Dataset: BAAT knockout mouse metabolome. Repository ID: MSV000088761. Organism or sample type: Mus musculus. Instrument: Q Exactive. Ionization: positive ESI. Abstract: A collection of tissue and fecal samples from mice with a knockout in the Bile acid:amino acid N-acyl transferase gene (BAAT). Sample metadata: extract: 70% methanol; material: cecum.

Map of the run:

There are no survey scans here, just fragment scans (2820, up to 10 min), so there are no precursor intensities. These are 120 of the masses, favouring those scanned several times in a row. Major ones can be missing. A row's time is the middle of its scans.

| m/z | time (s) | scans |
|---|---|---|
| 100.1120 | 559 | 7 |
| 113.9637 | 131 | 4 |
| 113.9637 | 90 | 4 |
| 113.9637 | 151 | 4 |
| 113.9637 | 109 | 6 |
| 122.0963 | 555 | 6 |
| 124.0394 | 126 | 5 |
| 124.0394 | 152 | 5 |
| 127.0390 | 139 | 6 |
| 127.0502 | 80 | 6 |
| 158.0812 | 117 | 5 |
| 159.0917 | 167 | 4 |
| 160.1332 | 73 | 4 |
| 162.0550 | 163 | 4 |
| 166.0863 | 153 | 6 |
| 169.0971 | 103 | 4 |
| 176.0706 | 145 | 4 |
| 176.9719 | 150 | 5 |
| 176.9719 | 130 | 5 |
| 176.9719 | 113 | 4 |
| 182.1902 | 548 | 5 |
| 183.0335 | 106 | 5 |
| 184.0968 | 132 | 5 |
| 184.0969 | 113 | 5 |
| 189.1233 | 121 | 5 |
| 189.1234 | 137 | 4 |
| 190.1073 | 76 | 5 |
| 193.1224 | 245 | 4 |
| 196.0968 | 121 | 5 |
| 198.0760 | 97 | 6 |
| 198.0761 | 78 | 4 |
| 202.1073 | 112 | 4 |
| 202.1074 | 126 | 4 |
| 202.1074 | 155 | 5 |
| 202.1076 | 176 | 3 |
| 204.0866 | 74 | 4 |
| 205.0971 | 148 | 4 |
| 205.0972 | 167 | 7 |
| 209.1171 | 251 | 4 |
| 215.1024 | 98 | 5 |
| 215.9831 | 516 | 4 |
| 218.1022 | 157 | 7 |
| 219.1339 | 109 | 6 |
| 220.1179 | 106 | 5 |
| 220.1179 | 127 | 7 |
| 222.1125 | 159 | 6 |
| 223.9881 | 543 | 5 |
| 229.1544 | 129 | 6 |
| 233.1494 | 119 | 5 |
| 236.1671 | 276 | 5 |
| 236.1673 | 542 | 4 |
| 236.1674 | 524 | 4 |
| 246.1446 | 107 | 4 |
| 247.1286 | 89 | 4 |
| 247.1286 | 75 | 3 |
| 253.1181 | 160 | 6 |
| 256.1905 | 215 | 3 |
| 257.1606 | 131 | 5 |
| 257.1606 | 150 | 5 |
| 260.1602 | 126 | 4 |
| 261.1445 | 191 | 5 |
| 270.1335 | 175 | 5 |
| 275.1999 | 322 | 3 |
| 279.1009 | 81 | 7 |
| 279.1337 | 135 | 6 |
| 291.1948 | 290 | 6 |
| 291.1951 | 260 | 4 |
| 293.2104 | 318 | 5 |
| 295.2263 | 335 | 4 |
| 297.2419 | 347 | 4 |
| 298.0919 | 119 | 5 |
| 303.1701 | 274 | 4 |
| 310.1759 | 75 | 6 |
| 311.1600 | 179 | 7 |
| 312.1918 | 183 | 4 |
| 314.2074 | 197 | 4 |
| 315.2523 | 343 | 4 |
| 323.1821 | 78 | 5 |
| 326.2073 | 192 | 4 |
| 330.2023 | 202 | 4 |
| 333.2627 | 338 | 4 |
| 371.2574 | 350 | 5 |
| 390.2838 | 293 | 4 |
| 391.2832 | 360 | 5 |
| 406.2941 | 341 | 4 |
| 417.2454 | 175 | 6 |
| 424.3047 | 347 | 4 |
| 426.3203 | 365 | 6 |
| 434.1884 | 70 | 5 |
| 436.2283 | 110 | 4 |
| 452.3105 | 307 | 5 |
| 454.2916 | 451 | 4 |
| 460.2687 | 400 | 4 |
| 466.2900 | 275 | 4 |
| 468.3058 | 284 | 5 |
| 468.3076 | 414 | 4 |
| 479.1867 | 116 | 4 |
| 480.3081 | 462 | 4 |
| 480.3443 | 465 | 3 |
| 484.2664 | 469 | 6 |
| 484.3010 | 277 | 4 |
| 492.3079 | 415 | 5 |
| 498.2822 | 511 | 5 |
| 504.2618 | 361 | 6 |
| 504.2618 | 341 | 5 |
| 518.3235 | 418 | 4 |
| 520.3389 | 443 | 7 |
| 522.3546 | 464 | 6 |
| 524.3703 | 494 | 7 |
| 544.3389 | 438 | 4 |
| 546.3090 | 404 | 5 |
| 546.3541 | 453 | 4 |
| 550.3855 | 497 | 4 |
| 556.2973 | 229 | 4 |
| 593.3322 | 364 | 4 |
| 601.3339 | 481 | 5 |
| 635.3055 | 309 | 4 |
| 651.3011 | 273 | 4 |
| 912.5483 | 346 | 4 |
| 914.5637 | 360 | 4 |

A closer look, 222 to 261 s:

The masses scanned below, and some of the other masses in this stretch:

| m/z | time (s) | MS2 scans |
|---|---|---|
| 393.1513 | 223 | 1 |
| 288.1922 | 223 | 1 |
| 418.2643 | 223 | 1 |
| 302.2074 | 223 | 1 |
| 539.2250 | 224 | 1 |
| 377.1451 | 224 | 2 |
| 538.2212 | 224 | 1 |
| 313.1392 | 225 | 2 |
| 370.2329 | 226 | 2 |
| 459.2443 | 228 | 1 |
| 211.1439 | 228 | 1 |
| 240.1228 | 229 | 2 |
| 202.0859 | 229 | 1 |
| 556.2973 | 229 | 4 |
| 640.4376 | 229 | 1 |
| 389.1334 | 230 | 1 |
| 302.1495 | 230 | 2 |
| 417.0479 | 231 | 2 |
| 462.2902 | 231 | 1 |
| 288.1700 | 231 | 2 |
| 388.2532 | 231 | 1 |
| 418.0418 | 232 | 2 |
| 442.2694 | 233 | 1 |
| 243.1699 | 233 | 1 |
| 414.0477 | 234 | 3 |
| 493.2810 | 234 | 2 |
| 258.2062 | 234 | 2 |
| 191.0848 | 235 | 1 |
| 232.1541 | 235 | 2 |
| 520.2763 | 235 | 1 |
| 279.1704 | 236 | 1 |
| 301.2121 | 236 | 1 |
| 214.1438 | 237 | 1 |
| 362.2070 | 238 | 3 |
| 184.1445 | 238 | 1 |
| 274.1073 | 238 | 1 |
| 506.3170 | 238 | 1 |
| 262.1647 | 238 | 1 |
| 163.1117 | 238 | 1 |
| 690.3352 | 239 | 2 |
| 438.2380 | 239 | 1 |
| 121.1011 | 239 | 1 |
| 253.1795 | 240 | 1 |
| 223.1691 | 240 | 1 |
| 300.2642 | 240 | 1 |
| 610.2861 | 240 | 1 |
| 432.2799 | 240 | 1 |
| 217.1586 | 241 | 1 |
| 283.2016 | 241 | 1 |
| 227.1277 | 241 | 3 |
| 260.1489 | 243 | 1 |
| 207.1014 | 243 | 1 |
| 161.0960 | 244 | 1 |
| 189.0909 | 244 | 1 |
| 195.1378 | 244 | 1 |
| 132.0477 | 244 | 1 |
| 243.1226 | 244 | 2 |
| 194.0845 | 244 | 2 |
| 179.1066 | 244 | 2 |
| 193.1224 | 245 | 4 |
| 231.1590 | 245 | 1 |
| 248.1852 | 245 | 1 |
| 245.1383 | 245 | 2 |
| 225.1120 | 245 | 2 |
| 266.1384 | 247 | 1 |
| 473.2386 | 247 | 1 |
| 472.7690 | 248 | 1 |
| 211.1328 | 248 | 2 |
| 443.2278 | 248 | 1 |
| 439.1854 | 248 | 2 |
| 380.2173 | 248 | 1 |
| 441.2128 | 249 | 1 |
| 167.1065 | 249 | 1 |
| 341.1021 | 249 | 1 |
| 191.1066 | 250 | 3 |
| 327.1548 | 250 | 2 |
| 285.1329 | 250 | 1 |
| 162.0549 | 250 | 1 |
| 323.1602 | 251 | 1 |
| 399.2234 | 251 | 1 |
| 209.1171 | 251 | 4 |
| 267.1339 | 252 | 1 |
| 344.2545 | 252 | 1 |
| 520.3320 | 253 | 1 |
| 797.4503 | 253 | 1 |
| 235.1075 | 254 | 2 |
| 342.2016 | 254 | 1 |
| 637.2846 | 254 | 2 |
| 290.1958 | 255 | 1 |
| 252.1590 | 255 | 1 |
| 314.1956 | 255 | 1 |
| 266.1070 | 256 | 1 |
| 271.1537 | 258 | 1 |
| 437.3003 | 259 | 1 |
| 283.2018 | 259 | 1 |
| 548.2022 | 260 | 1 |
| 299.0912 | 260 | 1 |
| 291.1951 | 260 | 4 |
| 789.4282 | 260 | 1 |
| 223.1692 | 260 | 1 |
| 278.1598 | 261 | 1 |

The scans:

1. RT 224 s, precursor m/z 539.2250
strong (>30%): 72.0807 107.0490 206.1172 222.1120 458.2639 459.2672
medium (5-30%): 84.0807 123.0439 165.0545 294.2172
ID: Likely formula C25H35N3O8S ([M+H]+, ion C25H36N3O8S+). The selected precursor is its M+1 isotope peak. (p = 0.83)

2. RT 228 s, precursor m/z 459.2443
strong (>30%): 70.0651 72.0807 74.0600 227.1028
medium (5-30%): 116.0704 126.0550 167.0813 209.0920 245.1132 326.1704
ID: Likely formula C20H34N4O8 ([M+H]+, ion C20H35N4O8+). (p = 0.96).
Peak formulas, by exact mass: 70.0651 = C4H8N+; 72.0807 = C4H10N+; 74.0600 = C3H8NO+; 116.0704 = C5H10NO2+; 126.0550 = C6H8NO2+; 167.0813 = C8H11N2O2+; 209.0920 = C10H13N2O3+; 227.1028 = C10H15N2O4+; 245.1132 = C10H17N2O5+; 326.1704 = C15H24N3O5+ (loss of C5H11NO3)
Structure candidates for C20H34N4O8 [M+H]+, most likely first: 0.18 CC(=O)NC(C(=O)NC(C(=O)NC(C(=O)N1CCCC1C(=O)O)C(C)C)C(C)O)C(C)O (in silico); 0.82 none of these

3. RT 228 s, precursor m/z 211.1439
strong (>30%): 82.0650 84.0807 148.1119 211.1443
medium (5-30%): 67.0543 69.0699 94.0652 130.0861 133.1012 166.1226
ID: Composition C11H19N2O2+; not identified further. (p = 1.00).
Peak formulas, by exact mass: 67.0543 = C5H7+ (loss of C6H12N2O2); 69.0699 = C5H9+ (loss of C6H10N2O2); 82.0650 = C5H8N+ (loss of C6H11NO2); 84.0807 = C5H10N+ (loss of C6H9NO2); 94.0652 = C6H8N+ (loss of C5H11NO2); 130.0861 = C6H12NO2+ (loss of C5H7N); 133.1012 = C10H13+ (loss of CH6N2O2); 148.1119 = C10H14N+ (loss of CH5NO2); 166.1226 = C10H16NO+ (loss of CH3NO); 211.1443 = C11H19N2O2+ precursor

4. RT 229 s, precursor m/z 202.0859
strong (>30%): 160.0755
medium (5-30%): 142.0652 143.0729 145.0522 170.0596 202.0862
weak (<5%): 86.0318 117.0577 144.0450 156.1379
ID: Composition C12H12NO2+; not identified further. (p = 1.00). Likely class: Indoles and derivatives.
Peak formulas, by exact mass: 142.0652 = C10H8N+ (loss of C2H4O2); 160.0755 = C10H10NO+ (loss of C2H2O); 170.0596 = C11H8NO+ (loss of CH4O); 202.0862 = C12H12NO2+ precursor

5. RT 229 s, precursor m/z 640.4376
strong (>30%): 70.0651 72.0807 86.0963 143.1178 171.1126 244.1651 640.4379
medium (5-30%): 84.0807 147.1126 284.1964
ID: Likely formula C31H57N7O7 ([M+H]+, ion C31H58N7O7+). (p = 1.00).
Peak formulas, by exact mass: 70.0651 = C4H8N+; 72.0807 = C4H10N+; 84.0807 = C5H10N+; 86.0963 = C5H12N+; 143.1178 = C7H15N2O+; 147.1126 = C6H15N2O2+; 171.1126 = C8H15N2O2+; 244.1651 = C11H22N3O3+; 284.1964 = C14H26N3O3+; 640.4379 = C31H58N7O7+ precursor

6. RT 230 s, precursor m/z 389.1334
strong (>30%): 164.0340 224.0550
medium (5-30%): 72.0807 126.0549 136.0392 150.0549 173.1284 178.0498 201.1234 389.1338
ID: Likely formula C19H20N2O7 ([M+H]+, ion C19H21N2O7+). (p = 0.95).
Peak formulas, by exact mass: 72.0807 = C4H10N+; 126.0549 = C6H8NO2+; 136.0392 = C7H6NO2+; 150.0549 = C8H8NO2+; 164.0340 = C8H6NO3+; 178.0498 = C9H8NO3+; 224.0550 = C10H10NO5+ (loss of C9H11NO2); 389.1338 = C19H21N2O7+ precursor

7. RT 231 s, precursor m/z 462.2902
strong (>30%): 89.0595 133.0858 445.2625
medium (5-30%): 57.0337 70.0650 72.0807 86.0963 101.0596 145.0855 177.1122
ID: Likely formula C19H40O11 ([M+NH4]+, ion C19H44NO11+). (p = 0.95). Likely class: Glycerolipids.
Peak formulas, by exact mass: 57.0337 = C3H5O+; 89.0595 = C4H9O2+; 101.0596 = C5H9O2+; 133.0858 = C6H13O3+; 145.0855 = C7H13O3+; 177.1122 = C8H17O4+; 445.2625 = C19H41O11+ (loss of NH3)
Structure candidates for C19H40O11 [M+NH4]+, most likely first: 0.06 OCCOCCOCCOCCOCC(O)COCCOCCOCCOCCO (in silico); 0.05 OCCOCCOCCOCCOCCOCC(O)COCCOCCOCCO (in silico); 0.89 none of these

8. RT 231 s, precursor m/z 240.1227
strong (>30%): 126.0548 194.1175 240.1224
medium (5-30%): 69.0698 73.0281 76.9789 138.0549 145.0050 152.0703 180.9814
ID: Likely formula C12H17NO4 ([M+H]+, ion C12H18NO4+). (p = 0.91). Likely class: Carboxylic acids and derivatives.
Peak formulas, by exact mass: 69.0698 = C5H9+ (loss of C7H9NO4); 73.0281 = C3H5O2+ (loss of C9H13NO2); 126.0548 = C6H8NO2+ (loss of C6H10O2); 138.0549 = C7H8NO2+ (loss of C5H10O2); 152.0703 = C8H10NO2+ (loss of C4H8O2); 194.1175 = C11H16NO2+ (loss of CH2O2); 240.1224 = C12H18NO4+ precursor
Structure candidates for C12H17NO4 [M+H]+, most likely first: 0.14 Cc1c(O)c(=O)ccn1C(CC(C)C)C(=O)O; 0.10 Cc1cc(O)cc(=O)n1C(CC(C)C)C(=O)O; 0.04 CCC(C)C(C(=O)O)n1ccc(=O)c(O)c1C; 0.72 none of these

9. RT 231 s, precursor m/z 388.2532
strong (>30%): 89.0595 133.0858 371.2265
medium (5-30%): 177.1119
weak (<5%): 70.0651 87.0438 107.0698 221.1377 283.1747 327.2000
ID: Octaethylene glycol, OCCOCCOCCOCCOCCOCCOCCOCCO; C16H34O9, [M+NH4]+. No standard was run. (p = 0.92). Likely class: Organooxygen compounds.
Peak formulas, by exact mass: 87.0438 = C4H7O2+; 89.0595 = C4H9O2+ (piece *CCOCCO); 107.0698 = C4H11O3+ (piece *OCCOCCO); 133.0858 = C6H13O3+ (piece *CCOCCOCCO); 177.1119 = C8H17O4+ (piece *CCOCCOCCOCCO); 371.2265 = C16H35O9+ (loss of NH3)
Structure candidates for C16H34O9 [M+NH4]+, most likely first: 0.92 Octaethylene glycol, OCCOCCOCCOCCOCCOCCOCCOCCO; 0.08 none of these

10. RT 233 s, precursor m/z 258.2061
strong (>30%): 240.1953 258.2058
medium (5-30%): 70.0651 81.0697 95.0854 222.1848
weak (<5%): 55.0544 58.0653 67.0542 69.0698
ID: Likely formula C14H27NO3 ([M+H]+, ion C14H28NO3+). (p = 0.99). Likely class: Fatty Acyls.
Peak formulas, by exact mass: 55.0544 = C4H7+; 58.0653 = C3H8N+; 67.0542 = C5H7+ (loss of C9H21NO3); 69.0698 = C5H9+ (loss of C9H19NO3); 70.0651 = C4H8N+ (loss of C10H20O3); 81.0697 = C6H9+ (loss of C8H19NO3); 95.0854 = C7H11+ (loss of C7H17NO3); 222.1848 = C14H24NO+ (loss of 2 H2O); 240.1953 = C14H26NO2+ (loss of H2O); 258.2058 = C14H28NO3+ precursor
Structure candidates for C14H27NO3 [M+H]+, most likely first: 0.46 CC1NC(CCCCCCCC(=O)O)CCC1O; 0.54 none of these

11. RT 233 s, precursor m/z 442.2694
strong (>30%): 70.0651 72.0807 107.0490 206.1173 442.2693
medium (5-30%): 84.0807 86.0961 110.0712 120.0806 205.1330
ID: Likely formula C25H35N3O4 ([M+H]+, ion C25H36N3O4+). (p = 0.95). Likely class: Phenols.
Peak formulas, by exact mass: 70.0651 = C4H8N+; 72.0807 = C4H10N+; 84.0807 = C5H10N+; 86.0961 = C5H12N+; 107.0490 = C7H7O+; 110.0712 = C5H8N3+; 120.0806 = C8H10N+; 205.1330 = C12H17N2O+; 206.1173 = C12H16NO2+; 442.2693 = C25H36N3O4+ precursor
Structure candidates for C25H35N3O4 [M+H]+, most likely first: 0.17 NCCCCN(CCCNC(=O)CCc1ccc(O)cc1)C(=O)CCc1ccc(O)cc1 (in silico); 0.03 O=C(CCc1ccc(O)cc1)NCCCCNCCCNC(=O)CCc1ccc(O)cc1 (in silico); 0.80 none of these

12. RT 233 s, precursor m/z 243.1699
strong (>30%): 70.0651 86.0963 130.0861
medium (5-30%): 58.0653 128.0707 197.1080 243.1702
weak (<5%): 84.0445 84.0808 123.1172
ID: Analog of diprotin A (CCC(C)C(N)C(=O)N1CCCC1C(=O)NC(C(=O)O)C(C)CC); mass difference -99.0684, -C5H9NO. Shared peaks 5, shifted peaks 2. Likely C12H22N2O3, observed as [M+H]+. The link is tentative.
Peak formulas, by exact mass: 70.0651 = C4H8N+ (loss of C8H15NO3); 84.0808 = C5H10N+ (loss of C7H13NO3); 86.0963 = C5H12N+ (loss of C7H11NO3); 130.0861 = C6H12NO2+ (loss of C6H11NO); 243.1702 = C12H23N2O3+ precursor

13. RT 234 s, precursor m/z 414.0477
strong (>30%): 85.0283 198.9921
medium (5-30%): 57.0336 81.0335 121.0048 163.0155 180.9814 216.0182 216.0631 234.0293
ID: Composition C12H23Cl3NO8+; not identified further. (p = 1.00). Likely class: Organooxygen compounds.
Peak formulas, by exact mass: 57.0336 = C3H5O+; 81.0335 = C5H5O+; 85.0283 = C4H5O2+; 121.0048 = C4H6ClO2+; 163.0155 = C6H8ClO3+; 180.9814 = C6H7Cl2O2+; 198.9921 = C6H9Cl2O3+; 216.0182 = C6H12Cl2NO3+ (loss of C6H11ClO5); 216.0631 = C6H15ClNO5+ (loss of C6H8Cl2O3); 234.0293 = C6H14Cl2NO4+ (loss of C6H9ClO4)

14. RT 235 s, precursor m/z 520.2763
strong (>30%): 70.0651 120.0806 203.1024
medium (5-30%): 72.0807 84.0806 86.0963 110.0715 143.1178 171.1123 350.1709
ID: Likely formula C25H37N5O7 ([M+H]+, ion C25H38N5O7+). (p = 1.00).
Peak formulas, by exact mass: 70.0651 = C4H8N+; 72.0807 = C4H10N+; 84.0806 = C5H10N+; 86.0963 = C5H12N+; 110.0715 = C5H8N3+; 120.0806 = C8H10N+; 143.1178 = C7H15N2O+; 171.1123 = C8H15N2O2+; 203.1024 = C8H15N2O4+; 350.1709 = C17H24N3O5+ (loss of C8H14N2O2)
Structure candidates for C25H37N5O7 [M+H]+, most likely first: 0.14 CC(N)C(=O)NC(C(=O)NC(Cc1ccccc1)C(=O)N1CCCC1C(=O)NC(CO)C(=O)O)C(C)C (in silico); 0.86 none of these

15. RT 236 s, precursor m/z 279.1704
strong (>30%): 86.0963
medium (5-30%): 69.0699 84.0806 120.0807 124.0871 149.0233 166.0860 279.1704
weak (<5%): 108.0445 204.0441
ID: Likely formula C15H22N2O3 ([M+H]+, ion C15H23N2O3+). (p = 0.96). Likely class: Carboxylic acids and derivatives.
Peak formulas, by exact mass: 69.0699 = C5H9+; 84.0806 = C5H10N+ (loss of C10H13NO3); 86.0963 = C5H12N+ (loss of C10H11NO3); 120.0807 = C8H10N+ (loss of C7H13NO3); 149.0233 = C8H5O3+ (loss of C7H18N2); 166.0860 = C9H12NO2+ (loss of C6H11NO); 279.1704 = C15H23N2O3+ precursor
Structure candidates for C15H22N2O3 [M+H]+, most likely first: 0.17 H-Ile-Phe, CCC(C)C(N)C(=O)NC(Cc1ccccc1)C(=O)O; 0.06 H-Leu-Phe-OH, CC(C)CC(N)C(=O)NC(Cc1ccccc1)C(=O)O; 0.77 none of these

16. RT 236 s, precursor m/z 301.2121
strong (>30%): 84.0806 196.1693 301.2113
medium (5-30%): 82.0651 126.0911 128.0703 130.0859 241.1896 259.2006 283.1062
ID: Likely formula C15H28N2O4 ([M+H]+, ion C15H29N2O4+). (p = 0.91). Likely class: Carboxylic acids and derivatives.
Peak formulas, by exact mass: 82.0651 = C5H8N+; 84.0806 = C5H10N+; 126.0911 = C7H12NO+ (loss of C8H17NO3); 128.0703 = C6H10NO2+ (loss of C9H19NO2); 130.0859 = C6H12NO2+ (loss of C9H17NO2); 196.1693 = C12H22NO+ (loss of C3H7NO3); 259.2006 = C13H27N2O3+ (loss of C2H2O); 301.2113 = C15H29N2O4+ precursor
Structure candidates for C15H28N2O4 [M+H]+, most likely first: 0.18 CCCCCCC(=O)NCCCCC(NC(C)=O)C(=O)O (in silico); 0.04 CCCCCCC(=O)NC(CCCCNC(C)=O)C(=O)O (in silico); 0.78 none of these

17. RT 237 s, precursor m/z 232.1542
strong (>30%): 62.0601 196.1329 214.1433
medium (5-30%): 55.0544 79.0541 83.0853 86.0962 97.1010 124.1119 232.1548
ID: Composition C11H22NO4+; not identified further. (p = 1.00).
Peak formulas, by exact mass: 55.0544 = C4H7+ (loss of C7H15NO4); 62.0601 = C2H8NO+ (loss of C9H14O3); 79.0541 = C6H7+; 83.0853 = C6H11+ (loss of C5H11NO4); 86.0962 = C5H12N+ (loss of C6H10O4); 97.1010 = C7H13+ (loss of C4H9NO4); 124.1119 = C8H14N+ (loss of C3H8O4); 196.1329 = C11H18NO2+ (loss of 2 H2O); 214.1433 = C11H20NO3+ (loss of H2O); 232.1548 = C11H22NO4+ precursor

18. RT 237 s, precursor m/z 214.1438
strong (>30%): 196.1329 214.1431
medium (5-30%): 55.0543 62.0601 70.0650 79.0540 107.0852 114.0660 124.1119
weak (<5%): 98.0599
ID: Composition C11H20NO3+; not identified further. (p = 0.99).
Peak formulas, by exact mass: 55.0543 = C4H7+ (loss of C7H13NO3); 62.0601 = C2H8NO+ (loss of C9H12O2); 70.0650 = C4H8N+ (loss of C7H12O3); 79.0540 = C6H7+ (loss of C5H13NO3); 98.0599 = C5H8NO+ (loss of C6H12O2); 107.0852 = C8H11+ (loss of C3H9NO3); 124.1119 = C8H14N+ (loss of C3H6O3); 196.1329 = C11H18NO2+ (loss of H2O); 214.1431 = C11H20NO3+ precursor

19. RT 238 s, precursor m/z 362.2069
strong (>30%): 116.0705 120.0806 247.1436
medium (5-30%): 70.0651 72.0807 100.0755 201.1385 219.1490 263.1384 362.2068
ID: Likely formula C19H27N3O4 ([M+H]+, ion C19H28N3O4+). (p = 1.00).
Peak formulas, by exact mass: 70.0651 = C4H8N+; 72.0807 = C4H10N+; 100.0755 = C5H10NO+; 116.0705 = C5H10NO2+; 120.0806 = C8H10N+; 201.1385 = C13H17N2+ (loss of C6H11NO4); 219.1490 = C13H19N2O+ (loss of C6H9NO3); 247.1436 = C14H19N2O2+ (loss of C5H9NO2); 263.1384 = C14H19N2O3+ (loss of C5H9NO); 362.2068 = C19H28N3O4+ precursor
Structure candidates for C19H27N3O4 [M+H]+, most likely first: 0.17 NCCCCC(=O)NC(Cc1ccccc1)C(=O)N1CCCC1C(=O)O (in silico); 0.04 Val-Phe-Pro, CC(C)C(N)C(=O)NC(Cc1ccccc1)C(=O)N1CCCC1C(=O)O; 0.79 none of these

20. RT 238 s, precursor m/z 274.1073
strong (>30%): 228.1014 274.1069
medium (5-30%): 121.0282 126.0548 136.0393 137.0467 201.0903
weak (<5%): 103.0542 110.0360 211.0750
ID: Likely formula C15H15NO4 ([M+H]+, ion C15H16NO4+). (p = 0.97).
Peak formulas, by exact mass: 103.0542 = C8H7+ (loss of C7H9NO4); 121.0282 = C7H5O2+ (loss of C8H11NO2); 126.0548 = C6H8NO2+ (loss of C9H8O2); 136.0393 = C7H6NO2+ (loss of C8H10O2); 137.0467 = C7H7NO2+•; 201.0903 = C13H13O2+ (loss of C2H3NO2); 211.0750 = C14H11O2+ (loss of CH5NO2); 228.1014 = C14H14NO2+ (loss of CH2O2); 274.1069 = C15H16NO4+ precursor

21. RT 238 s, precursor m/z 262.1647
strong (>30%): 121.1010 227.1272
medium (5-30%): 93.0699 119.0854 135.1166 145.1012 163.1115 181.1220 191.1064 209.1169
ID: Composition C12H24NO5+; not identified further. (p = 1.00).
Peak formulas, by exact mass: 93.0699 = C7H9+; 119.0854 = C9H11+; 121.1010 = C9H13+; 135.1166 = C10H15+; 145.1012 = C11H13+; 163.1115 = C11H15O+; 181.1220 = C11H17O2+; 191.1064 = C12H15O2+; 209.1169 = C12H17O3+ (loss of 2 H2O + NH3); 227.1272 = C12H19O4+ (loss of H2O + NH3)

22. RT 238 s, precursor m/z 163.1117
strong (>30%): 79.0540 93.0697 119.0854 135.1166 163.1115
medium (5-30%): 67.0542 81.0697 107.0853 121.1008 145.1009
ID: Composition C11H15O+; not identified further. (p = 1.00).
Peak formulas, by exact mass: 67.0542 = C5H7+ (loss of C6H8O); 79.0540 = C6H7+ (loss of C5H8O); 81.0697 = C6H9+ (loss of C5H6O); 93.0697 = C7H9+ (loss of C4H6O); 107.0853 = C8H11+ (loss of C3H4O); 119.0854 = C9H11+ (loss of C2H4O); 121.1008 = C9H13+ (loss of C2H2O); 135.1166 = C10H15+ (loss of CO); 145.1009 = C11H13+ (loss of H2O); 163.1115 = C11H15O+ precursor

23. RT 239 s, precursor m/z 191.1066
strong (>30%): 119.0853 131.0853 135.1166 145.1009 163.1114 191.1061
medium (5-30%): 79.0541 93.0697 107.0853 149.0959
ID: Composition C12H15O2+; not identified further. (p = 1.00).
Peak formulas, by exact mass: 79.0541 = C6H7+ (loss of C6H8O2); 93.0697 = C7H9+ (loss of C5H6O2); 107.0853 = C8H11+ (loss of C4H4O2); 119.0853 = C9H11+ (loss of C3H4O2); 131.0853 = C10H11+ (loss of C2H4O2); 135.1166 = C10H15+ (loss of C2O2); 145.1009 = C11H13+ (loss of CH2O2); 149.0959 = C10H13O+ (loss of C2H2O); 163.1114 = C11H15O+ (loss of CO); 191.1061 = C12H15O2+ precursor

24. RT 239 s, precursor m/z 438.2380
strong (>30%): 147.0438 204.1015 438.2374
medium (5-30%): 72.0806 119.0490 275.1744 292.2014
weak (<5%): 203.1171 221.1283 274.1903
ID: C25H31N3O4, [M+H]+: Dicoumaroyl Spermidine or an isomer (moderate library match). O=C(C=Cc1ccc(O)cc1)NCCCCNCCCNC(=O)C=Cc1ccc(O)cc1. (Benzenoids / Benzene and substituted derivatives).
Peak formulas, by exact mass: 72.0806 = C4H10N+; 119.0490 = C8H7O+; 147.0438 = C9H7O2+; 203.1171 = C12H15N2O+; 204.1015 = C12H14NO2+; 221.1283 = C12H17N2O2+; 274.1903 = C16H24N3O+ (loss of C9H8O3); 275.1744 = C16H23N2O2+ (loss of C9H9NO2); 292.2014 = C16H26N3O2+ (loss of C9H6O2); 438.2374 = C25H32N3O4+ precursor

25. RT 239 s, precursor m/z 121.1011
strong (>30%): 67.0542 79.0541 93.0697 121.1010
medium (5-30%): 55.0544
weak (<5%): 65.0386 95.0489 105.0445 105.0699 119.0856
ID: Composition C9H13+; not identified further. (p = 1.00).
Peak formulas, by exact mass: 55.0544 = C4H7+ (loss of C5H6); 67.0542 = C5H7+ (loss of C4H6); 79.0541 = C6H7+ (loss of C3H6); 93.0697 = C7H9+ (loss of C2H4); 121.1010 = C9H13+ precursor

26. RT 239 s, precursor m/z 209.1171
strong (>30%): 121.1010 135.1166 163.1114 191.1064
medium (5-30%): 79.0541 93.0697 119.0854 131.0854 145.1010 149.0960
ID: Composition C12H17O3+; not identified further. (p = 1.00).
Peak formulas, by exact mass: 79.0541 = C6H7+ (loss of C6H10O3); 93.0697 = C7H9+ (loss of C5H8O3); 119.0854 = C9H11+ (loss of C3H6O3); 121.1010 = C9H13+ (loss of C3H4O3); 131.0854 = C10H11+ (loss of C2H6O3); 135.1166 = C10H15+ (loss of C2H2O3); 145.1010 = C11H13+ (loss of CH2O2 + H2O); 149.0960 = C10H13O+ (loss of C2H4O2); 163.1114 = C11H15O+ (loss of CH2O2); 191.1064 = C12H15O2+ (loss of H2O)

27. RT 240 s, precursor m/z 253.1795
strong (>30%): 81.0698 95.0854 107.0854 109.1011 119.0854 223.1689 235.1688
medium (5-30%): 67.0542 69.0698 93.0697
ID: Likely formula C15H24O3 ([M+H]+, ion C15H25O3+). (p = 0.87).
Peak formulas, by exact mass: 67.0542 = C5H7+ (loss of C10H18O3); 69.0698 = C5H9+ (loss of C10H16O3); 81.0698 = C6H9+ (loss of C9H16O3); 93.0697 = C7H9+ (loss of C8H16O3); 95.0854 = C7H11+ (loss of C8H14O3); 107.0854 = C8H11+ (loss of C7H14O3); 109.1011 = C8H13+ (loss of C7H12O3); 119.0854 = C9H11+ (loss of C6H14O3); 223.1689 = C14H23O2+ (loss of CH2O); 235.1688 = C15H23O2+ (loss of H2O)

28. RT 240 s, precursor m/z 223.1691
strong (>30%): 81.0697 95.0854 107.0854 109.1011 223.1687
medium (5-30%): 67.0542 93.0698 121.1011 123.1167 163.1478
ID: Composition C14H23O2+; not identified further. (p = 1.00).
Peak formulas, by exact mass: 67.0542 = C5H7+ (loss of C9H16O2); 81.0697 = C6H9+ (loss of C8H14O2); 93.0698 = C7H9+ (loss of C7H14O2); 95.0854 = C7H11+ (loss of C7H12O2); 107.0854 = C8H11+ (loss of C6H12O2); 109.1011 = C8H13+ (loss of C6H10O2); 121.1011 = C9H13+ (loss of C5H10O2); 123.1167 = C9H15+ (loss of C5H8O2); 163.1478 = C12H19+ (loss of C2H4O2); 223.1687 = C14H23O2+ precursor

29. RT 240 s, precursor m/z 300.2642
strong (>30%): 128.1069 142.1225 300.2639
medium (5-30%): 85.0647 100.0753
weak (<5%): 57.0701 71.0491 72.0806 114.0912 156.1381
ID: Composition C16H34N3O2+; not identified further. (p = 0.92).
Peak formulas, by exact mass: 57.0701 = C4H9+; 71.0491 = C4H7O+; 72.0806 = C4H10N+; 85.0647 = C5H9O+; 100.0753 = C5H10NO+; 114.0912 = C6H12NO+ (loss of C10H22N2O); 128.1069 = C7H14NO+ (loss of C9H20N2O); 142.1225 = C8H16NO+ (loss of C8H18N2O); 156.1381 = C9H18NO+ (loss of C7H16N2O); 300.2639 = C16H34N3O2+ precursor

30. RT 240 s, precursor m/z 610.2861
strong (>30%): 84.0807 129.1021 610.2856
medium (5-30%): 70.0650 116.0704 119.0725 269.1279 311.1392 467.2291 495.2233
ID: Likely formula C31H39N5O8 ([M+H]+, ion C31H40N5O8+). (p = 0.97). Likely class: Carboxylic acids and derivatives.
Peak formulas, by exact mass: 70.0650 = C4H8N+; 84.0807 = C5H10N+; 116.0704 = C5H10NO2+; 119.0725 = C8H9N+•; 129.1021 = C6H13N2O+; 269.1279 = C16H17N2O2+; 311.1392 = C18H19N2O3+; 467.2291 = C25H31N4O5+ (loss of C6H9NO3); 495.2233 = C26H31N4O6+ (loss of C5H9NO2); 610.2856 = C31H40N5O8+ precursor

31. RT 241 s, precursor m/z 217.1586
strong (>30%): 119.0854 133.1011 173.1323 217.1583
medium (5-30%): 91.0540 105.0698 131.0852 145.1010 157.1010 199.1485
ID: Appears at about the same time as scan 27, and together they fit one molecule, C15H24O3, as [M+H]+ there and [M+H-2H2O]+ here. That would make the ion C15H21O+.
Peak formulas, by exact mass: 91.0540 = C7H7+ (loss of C8H14O); 105.0698 = C8H9+ (loss of C7H12O); 119.0854 = C9H11+ (loss of C6H10O); 131.0852 = C10H11+ (loss of C5H10O); 133.1011 = C10H13+ (loss of C5H8O); 145.1010 = C11H13+ (loss of C4H8O); 157.1010 = C12H13+ (loss of C3H8O); 173.1323 = C13H17+ (loss of C2H4O); 199.1485 = C15H19+ (loss of H2O); 217.1583 = C15H21O+ precursor

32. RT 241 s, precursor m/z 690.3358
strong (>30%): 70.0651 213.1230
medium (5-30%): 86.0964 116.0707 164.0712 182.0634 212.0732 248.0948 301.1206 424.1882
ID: Likely formula C30H51N5O11S ([M+H]+, ion C30H52N5O11S+). (p = 0.91).
Peak formulas, by exact mass: 70.0651 = C4H8N+; 86.0964 = C5H12N+; 116.0707 = C5H10NO2+; 164.0712 = C9H10NO2+; 182.0634 = C9H12NOS+; 212.0732 = C10H14NO2S+; 213.1230 = C10H17N2O3+; 248.0948 = C10H18NO4S+; 424.1882 = C20H30N3O5S+
Structure candidates for C30H51N5O11S [M+H]+, most likely first: 0.20 CSCCC(NCC(=O)C(O)C(O)C(O)CO)C(=O)NC(C)C(=O)NC(CC(C)C)C(=O)N1CCCC1C(=O)N1CCCC1C(=O)O (in silico); 0.80 none of these

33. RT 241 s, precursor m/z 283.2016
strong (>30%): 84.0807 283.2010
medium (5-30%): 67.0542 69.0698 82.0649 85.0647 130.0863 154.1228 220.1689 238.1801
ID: Best ion formula, uncertain: C15H27N2O3+. Another ion of the same compound would help confirm this. (p = 0.65).
Peak formulas, by exact mass: 67.0542 = C5H7+; 69.0698 = C5H9+; 82.0649 = C5H8N+; 84.0807 = C5H10N+ (loss of C10H17NO3); 85.0647 = C5H9O+ (loss of C10H18N2O2); 130.0863 = C6H12NO2+ (loss of C9H15NO); 154.1228 = C9H16NO+ (loss of C6H11NO2); 220.1689 = C14H22NO+ (loss of CH5NO2); 238.1801 = C14H24NO2+ (loss of CH3NO); 283.2010 = C15H27N2O3+ precursor

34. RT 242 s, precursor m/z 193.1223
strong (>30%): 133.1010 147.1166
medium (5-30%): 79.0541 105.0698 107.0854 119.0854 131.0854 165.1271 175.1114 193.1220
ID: Composition C12H17O2+; not identified further. (p = 1.00).
Peak formulas, by exact mass: 79.0541 = C6H7+ (loss of C6H10O2); 105.0698 = C8H9+ (loss of C4H8O2); 107.0854 = C8H11+ (loss of C4H6O2); 119.0854 = C9H11+ (loss of C3H6O2); 131.0854 = C10H11+ (loss of C2H6O2); 133.1010 = C10H13+ (loss of C2H4O2); 147.1166 = C11H15+ (loss of CH2O2); 165.1271 = C11H17O+ (loss of CO); 175.1114 = C12H15O+ (loss of H2O); 193.1220 = C12H17O2+ precursor

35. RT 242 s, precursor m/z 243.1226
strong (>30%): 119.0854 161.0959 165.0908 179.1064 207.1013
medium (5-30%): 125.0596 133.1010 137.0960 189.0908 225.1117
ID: Composition C12H19O5+; not identified further. (p = 1.00).
Peak formulas, by exact mass: 119.0854 = C9H11+ (loss of C3H8O5); 125.0596 = C7H9O2+ (loss of C5H10O3); 133.1010 = C10H13+ (loss of C2H6O5); 137.0960 = C9H13O+ (loss of C3H6O4); 161.0959 = C11H13O+; 165.0908 = C10H13O2+ (loss of C2H6O3); 179.1064 = C11H15O2+ (loss of CH2O2 + H2O); 189.0908 = C12H13O2+ (loss of 3 H2O); 207.1013 = C12H15O3+ (loss of 2 H2O); 225.1117 = C12H17O4+ (loss of H2O)

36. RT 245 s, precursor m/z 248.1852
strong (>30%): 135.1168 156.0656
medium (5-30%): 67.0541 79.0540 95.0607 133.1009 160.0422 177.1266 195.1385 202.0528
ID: Likely formula C12H22O4 ([M+NH4]+, ion C12H26NO4+). (p = 0.95).
Peak formulas, by exact mass: 67.0541 = C5H7+; 79.0540 = C6H7+; 133.1009 = C10H13+; 135.1168 = C10H15+; 177.1266 = C12H17O+; 195.1385 = C12H19O2+ (loss of 2 H2O + NH3)
Structure candidates for C12H22O4 [M+NH4]+, most likely first: 0.13 Dodecanedioic acid, O=C(O)CCCCCCCCCCC(=O)O; 0.87 none of these

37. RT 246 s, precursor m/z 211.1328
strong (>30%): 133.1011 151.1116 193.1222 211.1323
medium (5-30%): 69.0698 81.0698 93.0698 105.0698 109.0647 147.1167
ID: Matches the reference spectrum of Jasmonic acid. Formula C12H18O3, ion [M+H]+, structure CCC=CCC1C(=O)CCC1CC(=O)O. Isomers are not excluded.
Peak formulas, by exact mass: 69.0698 = C5H9+ (piece *CC=CCC); 81.0698 = C6H9+ (loss of C6H10O3); 93.0698 = C7H9+ (loss of C5H10O3); 105.0698 = C8H9+ (loss of C4H10O3); 109.0647 = C7H9O+ (loss of C5H10O2); 133.1011 = C10H13+ (loss of C2H6O3); 147.1167 = C11H15+ (loss of CH2O2 + H2O); 151.1116 = C10H15O+ (piece *C1CCC(=O)C1CC=CCC); 193.1222 = C12H17O2+ (loss of H2O); 211.1323 = C12H19O3+ precursor

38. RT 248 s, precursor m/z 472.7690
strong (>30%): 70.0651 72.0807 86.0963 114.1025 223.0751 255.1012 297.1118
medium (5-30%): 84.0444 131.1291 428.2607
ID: Fragments with one fitting formula: 131.1291 C5H15N4+, 114.1025 C5H12N3+, 86.0963 C5H12N+, 84.0444 C4H6NO+, 72.0807 C4H10N+, 70.0651 C4H8N+. Often a marker: 86.0963 (leucine or isoleucine immonium), 84.0444 (glutamate or glutamine fragment), 70.0651 (proline immonium); isomers are possible.

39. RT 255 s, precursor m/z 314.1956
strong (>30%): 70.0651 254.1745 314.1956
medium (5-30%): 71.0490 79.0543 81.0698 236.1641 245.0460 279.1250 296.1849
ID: Composition C16H28NO5+; not identified further. (p = 0.95).
Peak formulas, by exact mass: 70.0651 = C4H8N+; 71.0490 = C4H7O+; 79.0543 = C6H7+; 81.0698 = C6H9+; 236.1641 = C14H22NO2+ (loss of C2H6O3); 254.1745 = C14H24NO3+ (loss of C2H4O2); 296.1849 = C16H26NO4+ (loss of H2O); 314.1956 = C16H28NO5+ precursor

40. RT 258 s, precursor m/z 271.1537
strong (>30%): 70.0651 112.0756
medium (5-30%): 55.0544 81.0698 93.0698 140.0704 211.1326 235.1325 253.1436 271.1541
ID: Mass differences fit H2O to 253.1436, 2 H2O to 235.1325, C2H4O2 to 211.1326. Fragments with one fitting formula: 112.0756 C6H10NO+, 93.0698 C7H9+, 81.0698 C6H9+, 70.0651 C4H8N+, 55.0544 C4H7+. Often a marker: 70.0651 (proline immonium); isomers are possible.

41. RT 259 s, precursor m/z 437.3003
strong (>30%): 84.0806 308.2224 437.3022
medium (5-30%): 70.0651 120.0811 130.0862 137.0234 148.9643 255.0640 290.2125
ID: Formula candidates: C24H41N2O5+, score 0.82. If right, neutral C24H40N2O5, [M+H]+. Under C24H41N2O5+: fragments: 308.2224 C18H30NO3+, 137.0234 C7H5O3+, 130.0862 C6H12NO2+, 120.0811 C8H10N+, 84.0806 C5H10N+, 70.0651 C4H8N+.

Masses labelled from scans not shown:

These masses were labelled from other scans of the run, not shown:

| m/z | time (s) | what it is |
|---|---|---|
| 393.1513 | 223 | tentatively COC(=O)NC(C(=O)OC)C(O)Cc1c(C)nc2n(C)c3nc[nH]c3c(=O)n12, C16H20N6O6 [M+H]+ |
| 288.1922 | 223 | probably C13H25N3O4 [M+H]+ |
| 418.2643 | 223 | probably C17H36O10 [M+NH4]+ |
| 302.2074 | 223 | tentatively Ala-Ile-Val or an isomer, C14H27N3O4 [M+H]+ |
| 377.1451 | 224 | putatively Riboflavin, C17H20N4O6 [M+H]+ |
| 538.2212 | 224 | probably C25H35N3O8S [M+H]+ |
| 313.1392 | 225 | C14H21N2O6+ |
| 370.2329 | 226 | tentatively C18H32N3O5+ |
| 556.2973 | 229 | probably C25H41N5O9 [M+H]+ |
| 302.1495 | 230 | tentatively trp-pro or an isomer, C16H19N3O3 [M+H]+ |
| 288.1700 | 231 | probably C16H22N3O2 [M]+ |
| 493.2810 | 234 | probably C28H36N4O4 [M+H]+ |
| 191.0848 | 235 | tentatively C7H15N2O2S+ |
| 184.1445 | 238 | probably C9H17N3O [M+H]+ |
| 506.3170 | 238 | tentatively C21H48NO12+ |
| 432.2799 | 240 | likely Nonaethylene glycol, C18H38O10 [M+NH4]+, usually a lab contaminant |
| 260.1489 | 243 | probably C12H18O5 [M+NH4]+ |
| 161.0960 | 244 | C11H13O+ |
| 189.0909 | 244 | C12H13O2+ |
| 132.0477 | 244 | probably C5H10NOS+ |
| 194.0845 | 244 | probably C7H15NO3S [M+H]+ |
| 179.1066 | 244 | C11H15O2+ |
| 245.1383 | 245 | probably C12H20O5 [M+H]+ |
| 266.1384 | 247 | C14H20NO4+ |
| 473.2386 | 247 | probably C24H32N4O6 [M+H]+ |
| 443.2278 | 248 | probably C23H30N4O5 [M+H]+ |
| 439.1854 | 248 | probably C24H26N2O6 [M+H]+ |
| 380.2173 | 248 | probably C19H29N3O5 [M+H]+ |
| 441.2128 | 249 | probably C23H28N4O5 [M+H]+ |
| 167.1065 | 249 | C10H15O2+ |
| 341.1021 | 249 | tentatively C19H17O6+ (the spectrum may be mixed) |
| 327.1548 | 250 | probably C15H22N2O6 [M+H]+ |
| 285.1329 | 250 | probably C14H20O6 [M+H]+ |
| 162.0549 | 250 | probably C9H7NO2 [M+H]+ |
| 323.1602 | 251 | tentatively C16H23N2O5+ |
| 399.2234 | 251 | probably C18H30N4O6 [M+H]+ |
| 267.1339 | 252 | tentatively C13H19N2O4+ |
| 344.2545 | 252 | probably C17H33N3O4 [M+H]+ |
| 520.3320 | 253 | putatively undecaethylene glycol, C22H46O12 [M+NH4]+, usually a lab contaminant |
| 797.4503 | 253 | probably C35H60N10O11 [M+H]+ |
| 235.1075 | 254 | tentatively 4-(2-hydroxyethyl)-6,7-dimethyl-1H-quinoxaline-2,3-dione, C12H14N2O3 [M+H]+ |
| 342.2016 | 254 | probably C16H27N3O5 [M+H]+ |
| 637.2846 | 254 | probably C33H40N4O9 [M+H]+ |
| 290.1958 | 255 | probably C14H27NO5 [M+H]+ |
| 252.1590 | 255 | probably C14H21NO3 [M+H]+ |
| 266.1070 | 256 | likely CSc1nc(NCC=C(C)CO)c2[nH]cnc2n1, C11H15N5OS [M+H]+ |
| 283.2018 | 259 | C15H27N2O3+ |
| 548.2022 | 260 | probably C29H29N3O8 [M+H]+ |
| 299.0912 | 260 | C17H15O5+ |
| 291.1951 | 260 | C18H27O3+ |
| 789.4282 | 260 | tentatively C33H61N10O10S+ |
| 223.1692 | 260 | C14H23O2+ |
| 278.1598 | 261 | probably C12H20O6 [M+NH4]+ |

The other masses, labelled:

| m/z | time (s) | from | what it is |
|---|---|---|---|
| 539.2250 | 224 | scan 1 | perhaps an isotope peak of C25H36N3O8S+ |
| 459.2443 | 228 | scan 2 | probably C20H34N4O8 [M+H]+ |
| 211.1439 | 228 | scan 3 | C11H19N2O2+ |
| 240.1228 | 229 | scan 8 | probably C12H17NO4 [M+H]+ |
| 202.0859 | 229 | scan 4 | C12H12NO2+ |
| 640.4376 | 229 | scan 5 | probably C31H57N7O7 [M+H]+ |
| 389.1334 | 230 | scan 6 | probably C19H20N2O7 [M+H]+ |
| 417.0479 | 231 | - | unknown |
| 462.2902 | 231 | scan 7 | probably C19H40O11 [M+NH4]+ |
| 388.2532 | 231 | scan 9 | Octaethylene glycol, C16H34O9 [M+NH4]+, usually a lab contaminant |
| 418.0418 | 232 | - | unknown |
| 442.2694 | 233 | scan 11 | probably C25H35N3O4 [M+H]+ |
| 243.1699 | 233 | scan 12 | probably C12H22N2O3 [M+H]+ |
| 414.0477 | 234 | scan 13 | C12H23Cl3NO8+ |
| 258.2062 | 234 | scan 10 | probably C14H27NO3 [M+H]+ |
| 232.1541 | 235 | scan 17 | C11H22NO4+ |
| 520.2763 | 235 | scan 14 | probably C25H37N5O7 [M+H]+ |
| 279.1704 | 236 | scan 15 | probably C15H22N2O3 [M+H]+ |
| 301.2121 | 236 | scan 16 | probably C15H28N2O4 [M+H]+ |
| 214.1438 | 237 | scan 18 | C11H20NO3+ |
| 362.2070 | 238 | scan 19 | probably C19H27N3O4 [M+H]+ |
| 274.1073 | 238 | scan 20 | probably C15H15NO4 [M+H]+ |
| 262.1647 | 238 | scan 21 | C12H24NO5+ |
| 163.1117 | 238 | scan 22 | C11H15O+ |
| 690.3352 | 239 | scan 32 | probably C30H51N5O11S [M+H]+ |
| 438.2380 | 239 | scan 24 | tentatively Dicoumaroyl Spermidine or an isomer, C25H31N3O4 [M+H]+ |
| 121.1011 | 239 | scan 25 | C9H13+ |
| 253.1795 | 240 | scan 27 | probably C15H24O3 [M+H]+ |
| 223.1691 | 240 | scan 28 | C14H23O2+ |
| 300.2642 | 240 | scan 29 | C16H34N3O2+ |
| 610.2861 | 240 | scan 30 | probably C31H39N5O8 [M+H]+ |
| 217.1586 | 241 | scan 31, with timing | probably [M+H-2H2O]+ of the molecule that gives 253.1795 (C15H24O3) |
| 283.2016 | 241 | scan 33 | tentatively C15H27N2O3+ |
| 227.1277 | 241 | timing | probably [M+H-H2O]+ of the molecule that gives 245.1383 (C12H20O5) |
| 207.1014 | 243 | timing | probably [M+H-2H2O]+ of the molecule that gives 260.1489 (C12H18O5) |
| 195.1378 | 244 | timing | probably [M+H-2H2O]+ of the molecule that gives 248.1852 (C12H22O4) |
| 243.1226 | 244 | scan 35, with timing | probably [M+H]+ of the molecule that gives 260.1489 (C12H18O5) |
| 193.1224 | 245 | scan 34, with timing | probably [M+H-H2O]+ of the molecule that gives 211.1328 (putatively Jasmonic acid) |
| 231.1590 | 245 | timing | probably [M+H]+ of the molecule that gives 248.1852 (C12H22O4) |
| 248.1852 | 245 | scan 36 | probably C12H22O4 [M+NH4]+ |
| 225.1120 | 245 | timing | probably [M+H-H2O]+ of the molecule that gives 260.1489 (C12H18O5) |
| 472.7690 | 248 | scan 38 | unknown |
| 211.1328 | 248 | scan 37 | putatively Jasmonic acid, C12H18O3 [M+H]+ |
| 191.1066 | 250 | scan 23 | C12H15O2+ |
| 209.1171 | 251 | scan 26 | C12H17O3+ |
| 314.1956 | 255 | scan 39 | C16H28NO5+ |
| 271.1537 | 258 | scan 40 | unknown |
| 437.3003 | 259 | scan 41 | unknown |

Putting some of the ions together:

- At 240 s, 2 masses probably come from one molecule, C15H24O3: 253.1795 [M+H]+ and 217.1586 [M+H-2H2O]+.
- At 243 s, 4 masses probably come from one molecule, C12H18O5: 260.1489 [M+NH4]+, 243.1226 [M+H]+, 225.1120 [M+H-H2O]+ and 207.1014 [M+H-2H2O]+.
- At 245 s, 3 masses probably come from one molecule, C12H22O4: 248.1852 [M+NH4]+, 231.1590 [M+H]+ and 195.1378 [M+H-2H2O]+.
- At 245 s, 2 masses probably come from one molecule, C12H20O5: 245.1383 [M+H]+ and 227.1277 [M+H-H2O]+.
- At 248 s, 2 masses probably come from one molecule, putatively Jasmonic acid (C12H18O3): 211.1328 [M+H]+ and 193.1224 [M+H-H2O]+.